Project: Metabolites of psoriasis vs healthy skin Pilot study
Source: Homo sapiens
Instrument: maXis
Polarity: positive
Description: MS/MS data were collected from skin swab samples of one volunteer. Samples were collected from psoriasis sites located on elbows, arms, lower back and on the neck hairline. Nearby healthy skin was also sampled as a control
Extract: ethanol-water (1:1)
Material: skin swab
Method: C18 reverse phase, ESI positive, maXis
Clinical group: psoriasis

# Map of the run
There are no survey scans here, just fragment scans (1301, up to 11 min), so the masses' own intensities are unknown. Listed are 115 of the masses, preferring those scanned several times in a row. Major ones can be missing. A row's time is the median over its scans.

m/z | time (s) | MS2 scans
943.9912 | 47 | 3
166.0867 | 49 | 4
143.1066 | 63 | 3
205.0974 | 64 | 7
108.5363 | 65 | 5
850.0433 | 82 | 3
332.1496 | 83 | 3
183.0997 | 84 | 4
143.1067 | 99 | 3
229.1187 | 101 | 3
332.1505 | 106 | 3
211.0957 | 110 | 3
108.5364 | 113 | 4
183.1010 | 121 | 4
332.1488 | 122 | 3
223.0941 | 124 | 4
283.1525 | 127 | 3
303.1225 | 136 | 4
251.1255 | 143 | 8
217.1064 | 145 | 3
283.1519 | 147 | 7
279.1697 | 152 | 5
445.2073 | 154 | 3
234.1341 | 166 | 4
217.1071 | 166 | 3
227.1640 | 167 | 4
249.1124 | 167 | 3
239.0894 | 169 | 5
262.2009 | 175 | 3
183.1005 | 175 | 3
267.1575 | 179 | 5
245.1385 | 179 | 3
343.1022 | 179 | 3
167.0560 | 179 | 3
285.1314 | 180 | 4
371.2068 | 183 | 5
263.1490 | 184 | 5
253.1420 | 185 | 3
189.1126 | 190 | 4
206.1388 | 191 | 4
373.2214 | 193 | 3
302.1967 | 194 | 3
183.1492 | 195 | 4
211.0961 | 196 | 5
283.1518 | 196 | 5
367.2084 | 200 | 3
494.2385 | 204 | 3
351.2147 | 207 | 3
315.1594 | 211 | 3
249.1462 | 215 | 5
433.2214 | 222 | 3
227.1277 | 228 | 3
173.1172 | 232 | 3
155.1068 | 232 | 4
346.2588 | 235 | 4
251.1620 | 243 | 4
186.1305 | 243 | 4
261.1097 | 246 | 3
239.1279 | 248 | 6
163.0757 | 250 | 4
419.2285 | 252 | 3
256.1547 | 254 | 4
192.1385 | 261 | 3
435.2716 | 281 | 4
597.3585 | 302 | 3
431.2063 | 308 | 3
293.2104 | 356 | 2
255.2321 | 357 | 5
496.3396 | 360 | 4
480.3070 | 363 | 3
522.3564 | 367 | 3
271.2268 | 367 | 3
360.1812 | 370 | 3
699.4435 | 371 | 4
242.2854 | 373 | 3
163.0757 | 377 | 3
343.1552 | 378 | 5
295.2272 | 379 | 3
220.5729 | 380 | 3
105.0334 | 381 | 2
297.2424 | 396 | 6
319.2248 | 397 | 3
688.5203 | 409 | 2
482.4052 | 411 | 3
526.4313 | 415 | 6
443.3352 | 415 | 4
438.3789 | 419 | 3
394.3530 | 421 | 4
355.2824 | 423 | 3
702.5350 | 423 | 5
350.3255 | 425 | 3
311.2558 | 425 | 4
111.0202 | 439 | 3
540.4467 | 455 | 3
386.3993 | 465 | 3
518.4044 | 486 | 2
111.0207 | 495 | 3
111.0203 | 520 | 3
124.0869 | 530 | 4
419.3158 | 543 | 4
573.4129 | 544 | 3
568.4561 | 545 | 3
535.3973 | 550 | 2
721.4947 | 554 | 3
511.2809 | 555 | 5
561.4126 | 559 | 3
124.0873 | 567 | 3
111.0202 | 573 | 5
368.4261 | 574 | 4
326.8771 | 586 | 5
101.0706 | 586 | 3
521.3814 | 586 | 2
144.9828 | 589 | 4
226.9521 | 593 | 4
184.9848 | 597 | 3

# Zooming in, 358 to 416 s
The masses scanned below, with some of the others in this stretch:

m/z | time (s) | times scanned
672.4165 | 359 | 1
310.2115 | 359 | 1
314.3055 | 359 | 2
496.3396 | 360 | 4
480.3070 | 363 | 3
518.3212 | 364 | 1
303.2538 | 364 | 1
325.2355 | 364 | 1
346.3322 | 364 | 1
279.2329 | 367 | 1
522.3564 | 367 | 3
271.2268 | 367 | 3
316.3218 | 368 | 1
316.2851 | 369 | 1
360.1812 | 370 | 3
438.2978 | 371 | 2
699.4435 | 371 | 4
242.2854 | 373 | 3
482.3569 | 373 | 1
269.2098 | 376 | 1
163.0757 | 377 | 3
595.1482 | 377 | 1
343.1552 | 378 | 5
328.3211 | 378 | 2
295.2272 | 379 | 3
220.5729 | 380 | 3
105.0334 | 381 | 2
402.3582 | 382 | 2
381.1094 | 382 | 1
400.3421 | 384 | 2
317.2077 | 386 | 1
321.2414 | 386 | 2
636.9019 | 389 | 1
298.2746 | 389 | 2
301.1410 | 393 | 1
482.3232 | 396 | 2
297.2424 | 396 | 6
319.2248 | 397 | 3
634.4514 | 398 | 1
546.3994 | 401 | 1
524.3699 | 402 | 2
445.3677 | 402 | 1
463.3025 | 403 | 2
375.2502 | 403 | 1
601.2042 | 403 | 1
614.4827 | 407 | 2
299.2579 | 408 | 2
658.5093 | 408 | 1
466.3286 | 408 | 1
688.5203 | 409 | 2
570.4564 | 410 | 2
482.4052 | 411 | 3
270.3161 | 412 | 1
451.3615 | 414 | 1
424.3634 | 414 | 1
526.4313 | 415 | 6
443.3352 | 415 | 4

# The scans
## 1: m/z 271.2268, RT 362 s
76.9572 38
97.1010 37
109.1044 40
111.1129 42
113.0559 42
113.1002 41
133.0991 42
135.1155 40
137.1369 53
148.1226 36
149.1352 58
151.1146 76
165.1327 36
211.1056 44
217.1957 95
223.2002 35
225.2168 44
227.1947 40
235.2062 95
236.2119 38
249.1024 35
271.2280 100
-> The ion is C16H31O3+. Some main peaks are unassigned, so the spectrum may be mixed.

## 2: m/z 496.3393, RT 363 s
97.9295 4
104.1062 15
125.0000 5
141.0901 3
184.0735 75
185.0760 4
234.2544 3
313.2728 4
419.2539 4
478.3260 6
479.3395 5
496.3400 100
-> lysophosphatidylcholine; LPC 16:0; C24H50NO7P; [M+H]+.
Peak formulas, by exact mass: 104.1062 = C5H14NO+; 125.0000 = C2H6O4P+; 141.0901 = C8H13O2+; 184.0735 = C5H15NO4P+; 313.2728 = C19H37O3+; 419.2539 = C21H40O6P+; 496.3400 = C24H51NO7P+ (precursor)

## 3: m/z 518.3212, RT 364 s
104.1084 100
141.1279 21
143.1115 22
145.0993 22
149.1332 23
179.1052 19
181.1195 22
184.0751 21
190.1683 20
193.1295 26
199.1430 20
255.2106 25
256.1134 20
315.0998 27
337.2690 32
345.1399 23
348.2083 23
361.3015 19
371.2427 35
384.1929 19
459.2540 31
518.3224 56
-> Comes out with scan 2, and together they fit one molecule, C24H50NO7P, as [M+H]+ there and [M+Na]+ here. The ion is then C24H50NNaO7P+.

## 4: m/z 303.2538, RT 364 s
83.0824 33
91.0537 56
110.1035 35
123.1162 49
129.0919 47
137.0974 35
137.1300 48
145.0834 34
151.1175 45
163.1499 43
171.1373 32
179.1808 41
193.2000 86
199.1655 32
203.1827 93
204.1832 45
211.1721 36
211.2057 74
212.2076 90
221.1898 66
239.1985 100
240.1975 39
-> Tentative composition C17H35O4+. Some main peaks are unassigned, so the spectrum may be mixed.

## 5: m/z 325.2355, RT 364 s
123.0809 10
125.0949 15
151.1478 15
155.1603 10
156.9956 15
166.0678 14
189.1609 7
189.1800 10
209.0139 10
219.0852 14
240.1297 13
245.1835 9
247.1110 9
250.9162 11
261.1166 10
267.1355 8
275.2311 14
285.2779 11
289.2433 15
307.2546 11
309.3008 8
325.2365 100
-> The ion is C17H34NaO4+. This ion alone may not settle the call.

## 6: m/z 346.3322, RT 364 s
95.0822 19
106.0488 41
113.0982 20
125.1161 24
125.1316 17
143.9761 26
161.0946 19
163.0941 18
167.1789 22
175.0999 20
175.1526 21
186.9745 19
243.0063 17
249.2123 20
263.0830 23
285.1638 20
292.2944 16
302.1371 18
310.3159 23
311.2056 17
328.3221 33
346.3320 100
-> Tentative composition C20H44NO3+.

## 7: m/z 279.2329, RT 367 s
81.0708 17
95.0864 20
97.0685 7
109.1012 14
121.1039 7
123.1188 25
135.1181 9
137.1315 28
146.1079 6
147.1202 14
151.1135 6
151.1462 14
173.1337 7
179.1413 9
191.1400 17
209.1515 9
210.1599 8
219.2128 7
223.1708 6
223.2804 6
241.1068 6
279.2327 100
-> The ion is C18H31O2+. This scan alone may not settle the call.

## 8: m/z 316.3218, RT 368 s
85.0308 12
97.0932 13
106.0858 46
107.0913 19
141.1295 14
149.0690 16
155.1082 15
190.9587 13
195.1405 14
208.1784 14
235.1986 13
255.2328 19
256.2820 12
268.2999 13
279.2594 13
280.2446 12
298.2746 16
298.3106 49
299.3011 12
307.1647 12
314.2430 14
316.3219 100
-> The ion is C19H42NO2+.

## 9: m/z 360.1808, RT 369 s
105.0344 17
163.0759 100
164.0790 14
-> The ion is C20H26NO5+. This scan alone may not settle the call. Estimated probability 0.92.
Peak formulas, by exact mass: 105.0344 = C7H5O+; 163.0759 = C10H11O2+

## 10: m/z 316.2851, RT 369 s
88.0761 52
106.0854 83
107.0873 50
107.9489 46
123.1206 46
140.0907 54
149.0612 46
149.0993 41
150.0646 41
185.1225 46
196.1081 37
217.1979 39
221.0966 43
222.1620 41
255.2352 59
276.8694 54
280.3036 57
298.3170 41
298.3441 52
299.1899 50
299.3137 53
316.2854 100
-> The ion is C18H38NO3+. Some main peaks are unassigned, so the spectrum may be mixed.

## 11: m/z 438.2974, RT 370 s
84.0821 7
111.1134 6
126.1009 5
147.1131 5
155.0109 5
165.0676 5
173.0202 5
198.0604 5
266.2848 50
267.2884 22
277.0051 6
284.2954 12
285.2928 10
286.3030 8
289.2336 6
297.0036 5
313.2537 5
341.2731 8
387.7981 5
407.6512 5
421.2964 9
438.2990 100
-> The ion is C21H45NO6P+.

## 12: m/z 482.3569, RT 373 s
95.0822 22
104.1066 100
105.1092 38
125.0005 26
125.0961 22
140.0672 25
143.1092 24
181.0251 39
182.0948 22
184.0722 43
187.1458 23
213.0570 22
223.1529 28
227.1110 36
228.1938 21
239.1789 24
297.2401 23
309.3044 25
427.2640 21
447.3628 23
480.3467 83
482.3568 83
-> Low-mass fragments fit 125.0961 C8H13O+, 104.1066 C5H14NO+.

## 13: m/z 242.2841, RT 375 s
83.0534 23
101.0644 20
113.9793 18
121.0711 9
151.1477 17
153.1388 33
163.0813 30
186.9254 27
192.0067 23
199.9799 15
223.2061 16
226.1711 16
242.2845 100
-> Tentative composition C16H36N+. Some main peaks are unassigned, so the spectrum may be mixed.

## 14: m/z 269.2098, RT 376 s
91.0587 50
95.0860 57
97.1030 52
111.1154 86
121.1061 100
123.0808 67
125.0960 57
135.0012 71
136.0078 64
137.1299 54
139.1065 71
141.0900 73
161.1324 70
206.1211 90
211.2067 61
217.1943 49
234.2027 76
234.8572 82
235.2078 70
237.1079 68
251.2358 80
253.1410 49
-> Low-mass fragments fit 125.0960 C8H13O+, 123.0808 C8H11O+, 95.0860 C7H11+.

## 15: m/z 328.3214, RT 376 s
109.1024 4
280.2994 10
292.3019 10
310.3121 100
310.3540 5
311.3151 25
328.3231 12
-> The ion is C20H42NO2+.

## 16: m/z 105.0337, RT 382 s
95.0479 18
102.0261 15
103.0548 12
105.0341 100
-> Tentative composition C7H5O+. Possibly formed in the source.

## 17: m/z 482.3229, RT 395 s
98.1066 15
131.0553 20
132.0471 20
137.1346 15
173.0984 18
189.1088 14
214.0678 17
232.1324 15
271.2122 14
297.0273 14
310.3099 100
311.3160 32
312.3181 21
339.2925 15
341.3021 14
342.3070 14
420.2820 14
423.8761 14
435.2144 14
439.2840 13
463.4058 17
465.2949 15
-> Neutral losses: NH3 to 465.2949, C2H8NO4P to 341.3021.

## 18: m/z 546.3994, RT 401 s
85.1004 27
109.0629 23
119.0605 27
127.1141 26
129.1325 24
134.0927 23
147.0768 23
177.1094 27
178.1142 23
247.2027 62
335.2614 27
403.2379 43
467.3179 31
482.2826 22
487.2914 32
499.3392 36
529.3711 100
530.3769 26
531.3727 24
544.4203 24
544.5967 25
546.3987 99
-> Neutral losses: NH3 to 529.3711. Low-mass fragments fit 147.0768 C5H11N2O3+, 119.0605 C7H7N2+.

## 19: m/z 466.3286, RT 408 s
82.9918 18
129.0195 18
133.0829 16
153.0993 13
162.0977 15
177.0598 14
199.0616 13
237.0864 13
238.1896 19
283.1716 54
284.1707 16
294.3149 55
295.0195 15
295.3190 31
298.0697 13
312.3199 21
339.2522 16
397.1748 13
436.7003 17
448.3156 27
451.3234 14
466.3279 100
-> Tentative composition C23H49NO6P+. This scan alone may not settle the call.

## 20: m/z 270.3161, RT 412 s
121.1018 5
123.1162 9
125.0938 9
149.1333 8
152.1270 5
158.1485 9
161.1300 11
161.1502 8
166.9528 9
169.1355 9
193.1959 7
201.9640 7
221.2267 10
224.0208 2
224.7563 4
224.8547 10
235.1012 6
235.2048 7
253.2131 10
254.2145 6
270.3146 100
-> Tentative composition C18H40N+.

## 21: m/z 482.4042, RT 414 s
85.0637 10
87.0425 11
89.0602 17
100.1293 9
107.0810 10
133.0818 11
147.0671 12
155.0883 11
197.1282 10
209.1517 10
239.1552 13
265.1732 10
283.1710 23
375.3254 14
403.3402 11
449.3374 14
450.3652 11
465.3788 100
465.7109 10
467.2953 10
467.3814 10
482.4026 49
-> Low-mass fragments fit 107.0810 C3H11N2O2+, 89.0602 C4H9O2+.

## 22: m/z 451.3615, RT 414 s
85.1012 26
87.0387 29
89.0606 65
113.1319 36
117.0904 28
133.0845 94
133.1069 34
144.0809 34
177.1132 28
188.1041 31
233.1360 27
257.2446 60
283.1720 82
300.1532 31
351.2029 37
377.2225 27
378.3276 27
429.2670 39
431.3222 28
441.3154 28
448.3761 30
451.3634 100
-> Tentative composition C24H51O7+. This scan alone may not settle the call. Some main peaks are unassigned, so the spectrum may be mixed.

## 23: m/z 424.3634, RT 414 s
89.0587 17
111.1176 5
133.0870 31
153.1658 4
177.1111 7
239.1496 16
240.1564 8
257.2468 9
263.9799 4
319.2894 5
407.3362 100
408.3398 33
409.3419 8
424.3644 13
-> [M+NH4]+ of C22H46O6; probably Laureth-5, CCCCCCCCCCCCOCCOCCOCCOCCOCCO or a near isomer. This scan alone may not settle the call. Estimated probability 0.74.
Peak formulas, by exact mass: 111.1176 = C8H15+; 239.1496 = C10H23O6+; 407.3362 = C22H47O6+ (loss of NH3); 424.3644 = C22H50NO6+ (precursor)

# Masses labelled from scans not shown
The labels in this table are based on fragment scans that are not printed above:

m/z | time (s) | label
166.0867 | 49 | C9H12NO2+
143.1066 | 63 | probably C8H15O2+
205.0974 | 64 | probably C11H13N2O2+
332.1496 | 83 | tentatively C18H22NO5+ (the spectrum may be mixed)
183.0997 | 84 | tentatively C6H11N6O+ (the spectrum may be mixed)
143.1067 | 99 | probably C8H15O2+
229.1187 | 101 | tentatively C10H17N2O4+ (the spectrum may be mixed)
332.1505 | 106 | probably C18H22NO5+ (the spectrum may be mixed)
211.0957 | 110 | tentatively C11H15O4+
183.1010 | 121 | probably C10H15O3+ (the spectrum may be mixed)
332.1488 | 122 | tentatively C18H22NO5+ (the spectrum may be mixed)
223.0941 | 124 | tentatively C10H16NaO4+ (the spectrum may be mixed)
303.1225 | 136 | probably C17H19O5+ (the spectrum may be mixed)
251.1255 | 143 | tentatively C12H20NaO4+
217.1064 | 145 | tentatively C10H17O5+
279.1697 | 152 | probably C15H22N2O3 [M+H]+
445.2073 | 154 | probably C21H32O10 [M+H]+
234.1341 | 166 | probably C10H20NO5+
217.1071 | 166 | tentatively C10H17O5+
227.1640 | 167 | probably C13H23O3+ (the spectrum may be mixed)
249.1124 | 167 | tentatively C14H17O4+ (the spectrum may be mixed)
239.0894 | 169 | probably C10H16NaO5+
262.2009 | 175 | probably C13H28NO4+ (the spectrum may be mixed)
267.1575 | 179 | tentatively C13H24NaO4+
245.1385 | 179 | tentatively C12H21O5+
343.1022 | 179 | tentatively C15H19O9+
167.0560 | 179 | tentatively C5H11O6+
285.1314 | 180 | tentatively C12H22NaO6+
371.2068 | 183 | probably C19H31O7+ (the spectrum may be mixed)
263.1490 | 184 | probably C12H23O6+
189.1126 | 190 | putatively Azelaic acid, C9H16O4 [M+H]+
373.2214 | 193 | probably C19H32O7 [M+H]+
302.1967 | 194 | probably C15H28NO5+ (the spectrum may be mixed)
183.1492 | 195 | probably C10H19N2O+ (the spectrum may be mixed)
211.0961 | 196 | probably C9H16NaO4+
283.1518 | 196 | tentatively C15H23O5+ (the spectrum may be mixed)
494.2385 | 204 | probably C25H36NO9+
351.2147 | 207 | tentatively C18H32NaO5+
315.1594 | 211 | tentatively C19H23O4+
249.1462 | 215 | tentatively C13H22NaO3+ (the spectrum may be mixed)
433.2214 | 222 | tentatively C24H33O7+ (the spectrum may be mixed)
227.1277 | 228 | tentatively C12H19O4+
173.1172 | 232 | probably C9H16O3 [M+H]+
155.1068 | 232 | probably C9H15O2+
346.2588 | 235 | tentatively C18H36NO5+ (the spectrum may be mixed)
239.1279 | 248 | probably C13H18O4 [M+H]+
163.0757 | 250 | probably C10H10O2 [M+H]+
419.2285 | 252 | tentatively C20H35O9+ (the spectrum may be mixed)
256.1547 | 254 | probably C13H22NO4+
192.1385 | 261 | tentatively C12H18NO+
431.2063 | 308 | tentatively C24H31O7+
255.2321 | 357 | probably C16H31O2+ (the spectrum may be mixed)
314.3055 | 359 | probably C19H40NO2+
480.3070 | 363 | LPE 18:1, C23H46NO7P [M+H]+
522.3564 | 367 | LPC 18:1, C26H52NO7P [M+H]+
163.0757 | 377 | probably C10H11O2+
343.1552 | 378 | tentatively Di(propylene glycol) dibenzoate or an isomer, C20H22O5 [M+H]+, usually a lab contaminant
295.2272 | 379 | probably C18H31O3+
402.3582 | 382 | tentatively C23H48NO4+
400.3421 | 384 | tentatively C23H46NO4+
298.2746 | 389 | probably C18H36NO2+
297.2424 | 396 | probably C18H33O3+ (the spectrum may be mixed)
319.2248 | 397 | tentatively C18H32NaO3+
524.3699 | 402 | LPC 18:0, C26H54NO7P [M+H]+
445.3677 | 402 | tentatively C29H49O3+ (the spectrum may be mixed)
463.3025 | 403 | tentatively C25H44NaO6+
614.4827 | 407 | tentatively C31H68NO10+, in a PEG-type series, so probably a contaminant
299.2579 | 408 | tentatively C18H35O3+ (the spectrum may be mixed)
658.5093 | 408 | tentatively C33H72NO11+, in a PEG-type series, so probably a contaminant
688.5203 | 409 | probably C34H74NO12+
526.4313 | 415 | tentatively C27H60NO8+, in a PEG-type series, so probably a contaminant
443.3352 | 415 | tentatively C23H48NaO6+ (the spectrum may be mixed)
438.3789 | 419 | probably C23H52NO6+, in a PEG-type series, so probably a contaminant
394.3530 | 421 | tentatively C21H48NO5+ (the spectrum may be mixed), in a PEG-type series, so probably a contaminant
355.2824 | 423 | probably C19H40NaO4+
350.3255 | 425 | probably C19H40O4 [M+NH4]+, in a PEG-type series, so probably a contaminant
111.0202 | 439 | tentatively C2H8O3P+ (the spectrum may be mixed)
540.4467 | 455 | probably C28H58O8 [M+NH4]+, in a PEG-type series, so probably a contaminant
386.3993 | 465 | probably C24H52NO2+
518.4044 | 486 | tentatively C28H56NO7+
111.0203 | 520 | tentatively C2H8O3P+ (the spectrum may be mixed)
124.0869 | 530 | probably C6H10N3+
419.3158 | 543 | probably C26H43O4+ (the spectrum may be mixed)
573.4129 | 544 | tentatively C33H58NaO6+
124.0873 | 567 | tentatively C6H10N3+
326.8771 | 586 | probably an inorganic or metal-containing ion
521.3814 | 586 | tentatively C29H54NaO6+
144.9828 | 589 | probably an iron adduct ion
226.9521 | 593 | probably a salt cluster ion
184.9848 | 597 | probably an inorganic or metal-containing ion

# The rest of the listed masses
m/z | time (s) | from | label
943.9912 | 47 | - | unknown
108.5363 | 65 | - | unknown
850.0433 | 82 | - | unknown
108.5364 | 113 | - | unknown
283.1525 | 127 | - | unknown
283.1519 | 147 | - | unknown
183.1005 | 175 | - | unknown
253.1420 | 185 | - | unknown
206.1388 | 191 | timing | probably [M+NH4]+ of the molecule that gives 189.1126 (putatively Azelaic acid)
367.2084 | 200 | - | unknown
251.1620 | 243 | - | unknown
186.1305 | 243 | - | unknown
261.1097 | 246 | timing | probably [M+Na]+ of the molecule that gives 239.1279 (C13H18O4)
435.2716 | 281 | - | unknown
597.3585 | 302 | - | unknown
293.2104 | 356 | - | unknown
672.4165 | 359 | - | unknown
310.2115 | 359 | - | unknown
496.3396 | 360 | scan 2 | LPC 16:0, C24H50NO7P [M+H]+
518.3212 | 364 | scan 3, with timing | probably [M+Na]+ of the molecule that gives 496.3396 (LPC 16:0)
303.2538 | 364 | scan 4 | tentatively C17H35O4+ (the spectrum may be mixed)
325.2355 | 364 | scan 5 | probably C17H34NaO4+
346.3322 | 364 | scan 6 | tentatively C20H44NO3+
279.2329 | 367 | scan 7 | probably C18H31O2+
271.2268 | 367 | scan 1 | probably C16H31O3+ (the spectrum may be mixed)
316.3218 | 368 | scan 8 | probably C19H42NO2+
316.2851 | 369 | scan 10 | probably C18H38NO3+ (the spectrum may be mixed)
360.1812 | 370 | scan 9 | probably C20H26NO5+
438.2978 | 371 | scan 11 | probably C21H45NO6P+
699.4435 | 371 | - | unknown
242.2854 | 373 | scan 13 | tentatively C16H36N+ (the spectrum may be mixed)
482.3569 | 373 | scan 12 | unknown
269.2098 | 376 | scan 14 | unknown
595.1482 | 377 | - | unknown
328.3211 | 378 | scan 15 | probably C20H42NO2+
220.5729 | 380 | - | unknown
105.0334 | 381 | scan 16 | tentatively C7H5O+
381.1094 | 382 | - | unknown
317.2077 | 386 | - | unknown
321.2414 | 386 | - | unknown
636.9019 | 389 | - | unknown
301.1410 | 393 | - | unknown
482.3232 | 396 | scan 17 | unknown
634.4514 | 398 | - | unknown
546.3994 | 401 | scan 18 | unknown
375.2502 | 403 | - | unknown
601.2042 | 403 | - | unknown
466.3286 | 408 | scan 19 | tentatively C23H49NO6P+
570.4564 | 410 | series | probably an ethoxylated polymer, one of a series with steps of C2H4O
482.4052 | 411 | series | probably an ethoxylated polymer, one of a series with steps of C2H4O
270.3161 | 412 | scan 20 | tentatively C18H40N+
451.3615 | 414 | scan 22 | tentatively C24H51O7+ (the spectrum may be mixed)
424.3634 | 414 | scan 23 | likely Laureth-5 or an isomer, C22H46O6 [M+NH4]+, usually a lab contaminant
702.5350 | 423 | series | probably an ethoxylated polymer, one of a series with steps of C2H4O
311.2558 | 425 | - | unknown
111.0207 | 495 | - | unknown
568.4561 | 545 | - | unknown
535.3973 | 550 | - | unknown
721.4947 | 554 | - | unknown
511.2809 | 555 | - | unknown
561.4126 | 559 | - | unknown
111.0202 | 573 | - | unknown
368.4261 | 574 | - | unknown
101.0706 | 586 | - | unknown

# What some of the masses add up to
- At 190 s, 2 masses probably come from one molecule, putatively Azelaic acid (C9H16O4): 189.1126 [M+H]+ and 206.1388 [M+NH4]+.
- At 248 s, 2 masses probably come from one molecule, C13H18O4: 239.1279 [M+H]+ and 261.1097 [M+Na]+.
- At 360 s, 2 masses probably come from one molecule, LPC 16:0 (C24H50NO7P): 496.3396 [M+H]+ and 518.3212 [M+Na]+.